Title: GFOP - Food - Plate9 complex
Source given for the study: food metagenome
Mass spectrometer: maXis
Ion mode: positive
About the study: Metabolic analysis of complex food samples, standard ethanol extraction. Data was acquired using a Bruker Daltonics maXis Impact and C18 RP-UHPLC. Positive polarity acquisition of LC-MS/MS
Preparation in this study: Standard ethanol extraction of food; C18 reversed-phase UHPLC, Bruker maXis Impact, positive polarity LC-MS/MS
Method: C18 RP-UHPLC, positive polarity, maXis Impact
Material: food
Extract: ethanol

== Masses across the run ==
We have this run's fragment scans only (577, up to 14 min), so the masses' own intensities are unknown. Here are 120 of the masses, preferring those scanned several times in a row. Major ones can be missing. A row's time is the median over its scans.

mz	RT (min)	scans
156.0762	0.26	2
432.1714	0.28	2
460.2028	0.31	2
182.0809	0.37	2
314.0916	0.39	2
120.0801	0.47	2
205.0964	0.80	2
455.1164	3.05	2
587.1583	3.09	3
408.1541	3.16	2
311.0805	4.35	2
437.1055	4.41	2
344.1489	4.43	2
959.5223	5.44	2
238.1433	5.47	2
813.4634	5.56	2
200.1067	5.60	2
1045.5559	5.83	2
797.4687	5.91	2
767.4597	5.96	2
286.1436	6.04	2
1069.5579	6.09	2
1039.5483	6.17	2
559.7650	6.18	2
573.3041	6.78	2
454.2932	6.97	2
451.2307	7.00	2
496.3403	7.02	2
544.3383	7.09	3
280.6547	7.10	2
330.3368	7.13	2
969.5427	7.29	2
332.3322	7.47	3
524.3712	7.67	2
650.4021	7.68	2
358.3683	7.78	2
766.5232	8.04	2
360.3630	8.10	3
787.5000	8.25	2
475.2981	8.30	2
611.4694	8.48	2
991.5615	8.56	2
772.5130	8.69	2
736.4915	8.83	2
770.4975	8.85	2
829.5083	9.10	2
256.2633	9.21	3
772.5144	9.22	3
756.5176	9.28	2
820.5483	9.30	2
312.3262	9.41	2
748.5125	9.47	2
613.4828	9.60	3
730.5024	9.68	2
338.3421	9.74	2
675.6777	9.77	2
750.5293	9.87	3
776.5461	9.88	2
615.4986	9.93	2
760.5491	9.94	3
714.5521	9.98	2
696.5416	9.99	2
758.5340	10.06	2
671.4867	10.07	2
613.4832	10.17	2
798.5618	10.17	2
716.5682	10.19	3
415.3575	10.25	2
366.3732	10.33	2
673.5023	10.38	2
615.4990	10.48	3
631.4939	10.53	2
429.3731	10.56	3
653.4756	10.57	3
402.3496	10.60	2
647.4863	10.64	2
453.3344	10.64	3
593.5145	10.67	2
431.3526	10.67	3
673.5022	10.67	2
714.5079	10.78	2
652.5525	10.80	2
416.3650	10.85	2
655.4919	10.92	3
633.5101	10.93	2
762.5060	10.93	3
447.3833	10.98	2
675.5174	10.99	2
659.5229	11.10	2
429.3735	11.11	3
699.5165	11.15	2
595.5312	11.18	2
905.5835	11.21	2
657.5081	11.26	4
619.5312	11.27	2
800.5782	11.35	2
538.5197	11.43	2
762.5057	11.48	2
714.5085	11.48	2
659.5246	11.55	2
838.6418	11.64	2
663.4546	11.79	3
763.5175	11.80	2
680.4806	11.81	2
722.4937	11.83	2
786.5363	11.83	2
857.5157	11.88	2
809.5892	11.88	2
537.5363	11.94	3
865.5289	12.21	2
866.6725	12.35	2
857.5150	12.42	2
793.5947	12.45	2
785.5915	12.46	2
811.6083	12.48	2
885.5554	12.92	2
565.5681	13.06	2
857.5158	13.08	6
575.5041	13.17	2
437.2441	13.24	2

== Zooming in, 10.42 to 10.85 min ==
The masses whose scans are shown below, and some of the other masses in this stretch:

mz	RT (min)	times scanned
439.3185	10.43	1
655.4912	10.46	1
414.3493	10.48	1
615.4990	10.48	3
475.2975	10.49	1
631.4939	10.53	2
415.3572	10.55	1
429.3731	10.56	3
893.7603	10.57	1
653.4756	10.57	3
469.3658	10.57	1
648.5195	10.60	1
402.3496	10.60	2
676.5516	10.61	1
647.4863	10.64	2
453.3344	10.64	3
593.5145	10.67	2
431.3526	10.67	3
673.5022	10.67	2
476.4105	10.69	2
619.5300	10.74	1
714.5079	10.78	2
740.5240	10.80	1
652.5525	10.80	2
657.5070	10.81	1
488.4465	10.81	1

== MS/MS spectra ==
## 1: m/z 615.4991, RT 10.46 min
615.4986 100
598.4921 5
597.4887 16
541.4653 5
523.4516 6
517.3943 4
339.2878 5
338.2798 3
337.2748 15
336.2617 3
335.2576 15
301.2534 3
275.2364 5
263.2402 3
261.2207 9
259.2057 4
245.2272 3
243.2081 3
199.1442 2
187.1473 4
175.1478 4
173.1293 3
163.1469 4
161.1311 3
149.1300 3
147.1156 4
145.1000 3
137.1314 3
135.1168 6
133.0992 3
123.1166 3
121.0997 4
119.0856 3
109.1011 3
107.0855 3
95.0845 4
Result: The ion is C39H67O5+. Likely class: Glycerolipids.
Peaks: m/z 95.0845 C7H11+; m/z 107.0855 C8H11+; m/z 109.1011 C8H13+; m/z 119.0856 C9H11+; m/z 121.0997 C9H13+; m/z 123.1166 C9H15+; m/z 135.1168 C10H15+; m/z 137.1314 C10H17+; m/z 145.1000 C11H13+; m/z 147.1156 C11H15+; m/z 161.1311 C12H17+; m/z 163.1469 C12H19+; m/z 175.1478 C13H19+; m/z 187.1473 C14H19+; m/z 243.2081 C18H27+; m/z 259.2057 C18H27O+; m/z 261.2207 C18H29O+; m/z 275.2364 C19H31O+; m/z 335.2576 C21H35O3+; m/z 339.2878 C21H39O3+; m/z 615.4986 C39H67O5+ (precursor)

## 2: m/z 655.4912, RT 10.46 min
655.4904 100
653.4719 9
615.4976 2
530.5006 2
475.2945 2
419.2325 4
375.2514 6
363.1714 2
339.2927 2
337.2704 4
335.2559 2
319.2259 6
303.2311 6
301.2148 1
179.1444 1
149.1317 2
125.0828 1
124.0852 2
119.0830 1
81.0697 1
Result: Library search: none. Candidate ion formulas, none certain: C39H68NaO6+ 0.13. Fragments with one fitting formula: 149.1317 C11H17+, 81.0697 C6H9+.

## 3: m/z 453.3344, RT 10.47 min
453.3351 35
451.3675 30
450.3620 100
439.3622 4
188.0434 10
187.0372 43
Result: Ion formula probably C28H46NaO3+. Another ion of the same compound would help confirm this. Some main peaks are unassigned, so the spectrum may be mixed.

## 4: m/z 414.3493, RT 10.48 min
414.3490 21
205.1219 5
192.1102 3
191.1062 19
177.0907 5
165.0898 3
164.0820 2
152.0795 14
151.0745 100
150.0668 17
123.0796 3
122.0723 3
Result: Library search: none. Candidate ion formulas, none certain: C24H49NO2P+ 0.13.

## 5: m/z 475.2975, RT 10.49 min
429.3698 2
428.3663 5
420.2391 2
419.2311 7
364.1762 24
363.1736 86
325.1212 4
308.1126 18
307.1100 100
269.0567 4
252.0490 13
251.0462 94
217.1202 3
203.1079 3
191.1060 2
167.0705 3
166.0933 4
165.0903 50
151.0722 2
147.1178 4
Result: Ion formula probably C28H44O4P+. This spectrum alone may not be enough to confirm it.

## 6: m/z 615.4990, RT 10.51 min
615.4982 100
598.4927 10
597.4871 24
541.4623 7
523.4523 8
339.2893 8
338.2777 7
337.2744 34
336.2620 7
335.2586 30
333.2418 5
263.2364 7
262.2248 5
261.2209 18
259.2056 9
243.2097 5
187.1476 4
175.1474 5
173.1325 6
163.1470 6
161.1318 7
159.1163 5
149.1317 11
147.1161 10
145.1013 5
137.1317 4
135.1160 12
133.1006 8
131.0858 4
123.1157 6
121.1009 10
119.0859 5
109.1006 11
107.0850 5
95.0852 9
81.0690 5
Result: The ion is C39H67O5+. Likely class: Glycerolipids.
Peaks: m/z 81.0690 C6H9+; m/z 95.0852 C7H11+; m/z 107.0850 C8H11+; m/z 109.1006 C8H13+; m/z 119.0859 C9H11+; m/z 121.1009 C9H13+; m/z 123.1157 C9H15+; m/z 131.0858 C10H11+; m/z 133.1006 C10H13+; m/z 135.1160 C10H15+; m/z 137.1317 C10H17+; m/z 145.1013 C11H13+; m/z 147.1161 C11H15+; m/z 149.1317 C11H17+; m/z 159.1163 C12H15+; m/z 161.1318 C12H17+; m/z 163.1470 C12H19+; m/z 173.1325 C13H17+; m/z 175.1474 C13H19+; m/z 187.1476 C14H19+; m/z 243.2097 C18H27+; m/z 259.2056 C18H27O+; m/z 261.2209 C18H29O+; m/z 263.2364 C18H31O+; m/z 333.2418 C21H33O3+; m/z 339.2893 C21H39O3+; m/z 597.4871 C39H65O4+ (loss of H2O); m/z 615.4982 C39H67O5+ (precursor)

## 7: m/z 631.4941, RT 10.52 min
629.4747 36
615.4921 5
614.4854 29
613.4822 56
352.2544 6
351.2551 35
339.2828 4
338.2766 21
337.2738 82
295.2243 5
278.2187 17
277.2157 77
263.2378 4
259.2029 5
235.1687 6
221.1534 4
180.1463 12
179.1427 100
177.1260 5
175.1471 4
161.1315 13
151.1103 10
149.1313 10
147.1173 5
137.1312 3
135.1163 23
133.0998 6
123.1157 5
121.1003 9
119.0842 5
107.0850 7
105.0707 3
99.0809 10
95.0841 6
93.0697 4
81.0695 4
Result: Ion formula probably C39H67O6+.
Peaks: m/z 93.0697 C7H9+; m/z 95.0841 C7H11+; m/z 99.0809 C6H11O+; m/z 107.0850 C8H11+; m/z 119.0842 C9H11+; m/z 121.1003 C9H13+; m/z 123.1157 C9H15+; m/z 133.0998 C10H13+; m/z 135.1163 C10H15+; m/z 149.1313 C11H17+; m/z 151.1103 C10H15O+; m/z 161.1315 C12H17+; m/z 177.1260 C12H17O+; m/z 179.1427 C12H19O+; m/z 221.1534 C14H21O2+; m/z 235.1687 C15H23O2+; m/z 259.2029 C18H27O+; m/z 277.2157 C18H29O2+; m/z 295.2243 C18H31O3+; m/z 337.2738 C21H37O3+; m/z 613.4822 C39H65O5+ (loss of H2O); m/z 614.4854 C39H66O5+•

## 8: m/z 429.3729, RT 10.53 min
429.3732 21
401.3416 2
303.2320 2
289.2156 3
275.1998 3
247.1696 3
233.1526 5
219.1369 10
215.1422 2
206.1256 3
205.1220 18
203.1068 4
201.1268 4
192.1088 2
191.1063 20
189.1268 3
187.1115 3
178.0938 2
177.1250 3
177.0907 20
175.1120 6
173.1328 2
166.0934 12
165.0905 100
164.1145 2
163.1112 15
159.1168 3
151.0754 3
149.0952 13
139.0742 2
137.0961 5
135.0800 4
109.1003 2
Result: The ion is C29H49O2+. Likely class: Prenol lipids.
Peaks: m/z 137.0961 C9H13O+; m/z 149.0952 C10H13O+; m/z 163.1112 C11H15O+; m/z 165.0905 C10H13O2+; m/z 177.0907 C11H13O2+; m/z 191.1063 C12H15O2+; m/z 201.1268 C14H17O+; m/z 205.1220 C13H17O2+; m/z 219.1369 C14H19O2+; m/z 233.1526 C15H21O2+; m/z 429.3732 C29H49O2+ (precursor)

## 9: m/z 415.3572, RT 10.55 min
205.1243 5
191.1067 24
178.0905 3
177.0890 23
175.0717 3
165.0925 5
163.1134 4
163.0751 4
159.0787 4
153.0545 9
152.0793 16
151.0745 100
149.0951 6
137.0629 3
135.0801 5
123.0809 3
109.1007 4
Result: Ion formula probably C28H47O2+. Likely class: Prenol lipids.
Candidates for C28H46O2 [M+H]+, with the chance of each: CC(C)=CCCC(C)CCCC(C)CCCC1(C)CCc2cc(O)c(C)c(C)c2O1 0.22; CC(C)=CCCC(C)CCCC(C)CCCC1(C)CCc2c(C)c(O)cc(C)c2O1 0.13; not listed 0.65
Peaks: m/z 135.0801 C9H11O+; m/z 149.0951 C10H13O+; m/z 151.0745 C9H11O2+; m/z 163.0751 C10H11O2+; m/z 191.1067 C12H15O2+

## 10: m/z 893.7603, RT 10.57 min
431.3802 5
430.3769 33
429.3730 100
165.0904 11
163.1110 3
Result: The ion is C58H101O6+.
Peaks: m/z 165.0904 C10H13O2+; m/z 429.3730 C29H49O2+

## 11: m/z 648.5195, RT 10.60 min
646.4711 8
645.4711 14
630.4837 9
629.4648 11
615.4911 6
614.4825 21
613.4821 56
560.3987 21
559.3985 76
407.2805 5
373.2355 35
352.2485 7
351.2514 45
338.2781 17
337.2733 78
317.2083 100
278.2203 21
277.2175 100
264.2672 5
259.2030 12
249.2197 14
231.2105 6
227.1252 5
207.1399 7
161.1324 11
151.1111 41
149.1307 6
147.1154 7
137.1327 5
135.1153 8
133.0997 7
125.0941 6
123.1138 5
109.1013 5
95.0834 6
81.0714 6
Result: Likely formula C39H66O6 ([M+NH4]+, ion C39H70NO6+).
Peaks: m/z 109.1013 C8H13+; m/z 133.0997 C10H13+; m/z 135.1153 C10H15+; m/z 137.1327 C10H17+; m/z 147.1154 C11H15+; m/z 151.1111 C10H15O+; m/z 161.1324 C12H17+; m/z 231.2105 C17H27+; m/z 249.2197 C17H29O+; m/z 259.2030 C18H27O+; m/z 264.2672 C18H34N+; m/z 317.2083 C20H29O3+; m/z 337.2733 C21H37O3+; m/z 351.2514 C21H35O4+; m/z 352.2485 C20H34NO4+; m/z 613.4821 C39H65O5+ (loss of H2O + NH3)

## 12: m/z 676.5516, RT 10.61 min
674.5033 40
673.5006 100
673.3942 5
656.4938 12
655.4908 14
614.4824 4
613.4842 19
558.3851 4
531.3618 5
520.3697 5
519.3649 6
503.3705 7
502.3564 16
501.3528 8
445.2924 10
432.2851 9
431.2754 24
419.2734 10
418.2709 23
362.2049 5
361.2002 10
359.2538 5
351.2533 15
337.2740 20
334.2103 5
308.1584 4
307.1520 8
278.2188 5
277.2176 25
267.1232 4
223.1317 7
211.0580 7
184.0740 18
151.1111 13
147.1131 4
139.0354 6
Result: Ion formula probably C41H74NO6+. Some main peaks are unassigned, so the spectrum may be mixed.

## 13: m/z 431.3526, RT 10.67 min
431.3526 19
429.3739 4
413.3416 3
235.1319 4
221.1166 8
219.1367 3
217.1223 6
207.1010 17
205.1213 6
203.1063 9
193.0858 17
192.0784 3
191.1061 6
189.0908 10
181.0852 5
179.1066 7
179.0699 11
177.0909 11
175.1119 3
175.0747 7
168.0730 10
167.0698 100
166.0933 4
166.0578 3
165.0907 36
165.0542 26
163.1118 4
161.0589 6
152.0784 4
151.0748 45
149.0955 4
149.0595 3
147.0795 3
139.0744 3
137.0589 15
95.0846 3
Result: Ion formula probably C28H47O3+.
Peaks: m/z 137.0589 C8H9O2+; m/z 151.0748 C9H11O2+; m/z 161.0589 C10H9O2+; m/z 163.1118 C11H15O+; m/z 165.0542 C9H9O3+; m/z 165.0907 C10H13O2+; m/z 167.0698 C9H11O3+; m/z 175.0747 C11H11O2+; m/z 177.0909 C11H13O2+; m/z 179.0699 C10H11O3+; m/z 179.1066 C11H15O2+; m/z 181.0852 C10H13O3+; m/z 189.0908 C12H13O2+; m/z 191.1061 C12H15O2+; m/z 193.0858 C11H13O3+; m/z 203.1063 C13H15O2+; m/z 205.1213 C13H17O2+; m/z 207.1010 C12H15O3+; m/z 217.1223 C14H17O2+; m/z 221.1166 C13H17O3+; m/z 235.1319 C14H19O3+; m/z 431.3526 C28H47O3+ (precursor)

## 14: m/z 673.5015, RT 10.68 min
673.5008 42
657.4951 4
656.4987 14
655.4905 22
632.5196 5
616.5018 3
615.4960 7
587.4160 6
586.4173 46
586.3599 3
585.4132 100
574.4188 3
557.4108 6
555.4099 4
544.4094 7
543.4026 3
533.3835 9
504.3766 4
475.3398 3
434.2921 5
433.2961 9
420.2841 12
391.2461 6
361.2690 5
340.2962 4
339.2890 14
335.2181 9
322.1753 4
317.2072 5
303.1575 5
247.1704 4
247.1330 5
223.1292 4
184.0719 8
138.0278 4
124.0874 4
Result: Ion formula probably C39H70NaO7+.
Candidates for C39H70O7 [M+Na]+, with the chance of each: CCCCCCCCC1OC1CCCCCCCC(=O)OCCCOC(=O)CCCCCCCC1OC1CC1OC1CCCCC 0.08; not listed 0.92
Peaks: m/z 223.1292 C11H20NaO3+; m/z 247.1330 C15H19O3+; m/z 303.1575 C18H23O4+; m/z 317.2072 C18H30NaO3+; m/z 339.2890 C21H39O3+; m/z 361.2690 C21H38NaO3+; m/z 391.2461 C23H35O5+; m/z 533.3835 C32H53O6+; m/z 585.4132 C34H58NaO6+ (loss of C5H12O); m/z 655.4905 C39H68NaO6+ (loss of H2O); m/z 656.4987 C39H69NaO6+•; m/z 673.5008 C39H70NaO7+ (precursor)

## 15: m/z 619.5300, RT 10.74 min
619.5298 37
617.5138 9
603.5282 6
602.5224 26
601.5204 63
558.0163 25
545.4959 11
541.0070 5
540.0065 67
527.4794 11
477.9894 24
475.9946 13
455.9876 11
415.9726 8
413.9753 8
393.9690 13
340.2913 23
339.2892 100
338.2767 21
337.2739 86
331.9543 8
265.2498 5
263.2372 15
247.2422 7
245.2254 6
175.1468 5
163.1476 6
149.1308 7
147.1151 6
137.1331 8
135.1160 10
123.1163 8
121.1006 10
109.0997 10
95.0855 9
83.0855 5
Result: Likely formula C39H70O5 ([M+H]+, ion C39H71O5+).

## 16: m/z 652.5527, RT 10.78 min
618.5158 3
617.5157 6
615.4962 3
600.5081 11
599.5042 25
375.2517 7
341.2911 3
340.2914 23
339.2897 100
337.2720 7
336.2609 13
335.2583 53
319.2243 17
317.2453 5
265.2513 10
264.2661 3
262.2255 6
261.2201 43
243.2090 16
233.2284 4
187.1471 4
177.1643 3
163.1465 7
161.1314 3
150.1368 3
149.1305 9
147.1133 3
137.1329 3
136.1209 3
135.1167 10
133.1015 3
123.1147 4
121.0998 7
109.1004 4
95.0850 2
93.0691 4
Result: Ion formula probably C39H74NO6+.
Peaks: m/z 109.1004 C8H13+; m/z 121.0998 C9H13+; m/z 135.1167 C10H15+; m/z 163.1465 C12H19+; m/z 243.2090 C18H27+; m/z 261.2201 C18H29O+; m/z 265.2513 C18H33O+; m/z 317.2453 C21H33O2+; m/z 319.2243 C20H31O3+; m/z 337.2720 C21H37O3+

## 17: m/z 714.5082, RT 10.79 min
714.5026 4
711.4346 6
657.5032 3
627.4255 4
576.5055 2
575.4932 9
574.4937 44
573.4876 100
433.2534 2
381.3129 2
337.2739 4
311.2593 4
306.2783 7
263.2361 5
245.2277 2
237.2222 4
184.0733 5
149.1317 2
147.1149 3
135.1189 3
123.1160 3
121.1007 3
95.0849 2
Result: The ion is C39H73NO8P+. Likely class: Glycerophospholipids.
Peaks: m/z 184.0733 C5H15NO4P+; m/z 263.2361 C18H31O+; m/z 306.2783 C20H36NO+; m/z 337.2739 C21H37O3+; m/z 573.4876 C37H65O4+; m/z 714.5026 C39H73NO8P+ (precursor)

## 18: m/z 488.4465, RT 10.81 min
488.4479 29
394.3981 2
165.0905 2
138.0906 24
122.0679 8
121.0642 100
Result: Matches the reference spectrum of N-Tetracosanoyltyramine. Formula C32H57NO2, ion [M+H]+, structure CCCCCCCCCCCCCCCCCCCCCCCC(=O)NCCc1ccc(O)cc1. The spectrum does not place double bonds or branches. Compound class: Phenols.
Peaks: m/z 121.0642 C8H9O+; m/z 138.0906 C8H12NO+; m/z 488.4479 C32H58NO2+ (precursor)

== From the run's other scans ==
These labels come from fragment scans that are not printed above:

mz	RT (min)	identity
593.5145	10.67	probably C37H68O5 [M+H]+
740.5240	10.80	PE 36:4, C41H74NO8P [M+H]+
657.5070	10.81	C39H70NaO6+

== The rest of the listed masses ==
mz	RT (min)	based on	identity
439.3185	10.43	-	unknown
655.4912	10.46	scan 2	unknown
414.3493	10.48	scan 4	unknown
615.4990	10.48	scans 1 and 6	C39H67O5+
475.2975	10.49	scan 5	tentatively C28H44O4P+
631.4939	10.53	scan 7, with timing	probably [M+H]+ of the molecule that gives 648.5195 (C39H66O6)
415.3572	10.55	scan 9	tentatively C28H47O2+
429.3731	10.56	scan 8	C29H49O2+
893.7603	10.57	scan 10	C58H101O6+
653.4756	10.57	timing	probably [M+Na]+ of the molecule that gives 648.5195 (C39H66O6)
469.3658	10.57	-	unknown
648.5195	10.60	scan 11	probably C39H66O6 [M+NH4]+
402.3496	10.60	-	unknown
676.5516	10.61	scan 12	tentatively C41H74NO6+ (the spectrum may be mixed)
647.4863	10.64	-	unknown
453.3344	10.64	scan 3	tentatively C28H46NaO3+ (the spectrum may be mixed)
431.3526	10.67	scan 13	tentatively C28H47O3+
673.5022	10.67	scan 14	tentatively C39H70NaO7+
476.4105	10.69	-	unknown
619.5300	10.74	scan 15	probably C39H70O5 [M+H]+
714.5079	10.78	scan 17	C39H73NO8P+
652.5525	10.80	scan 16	tentatively C39H74NO6+
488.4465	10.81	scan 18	putatively N-Tetracosanoyltyramine or an isomer, C32H57NO2 [M+H]+

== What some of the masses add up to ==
- At 10.60 min, 3 masses probably come from one molecule, C39H66O6: 648.5195 [M+NH4]+, 631.4939 [M+H]+ and 653.4756 [M+Na]+.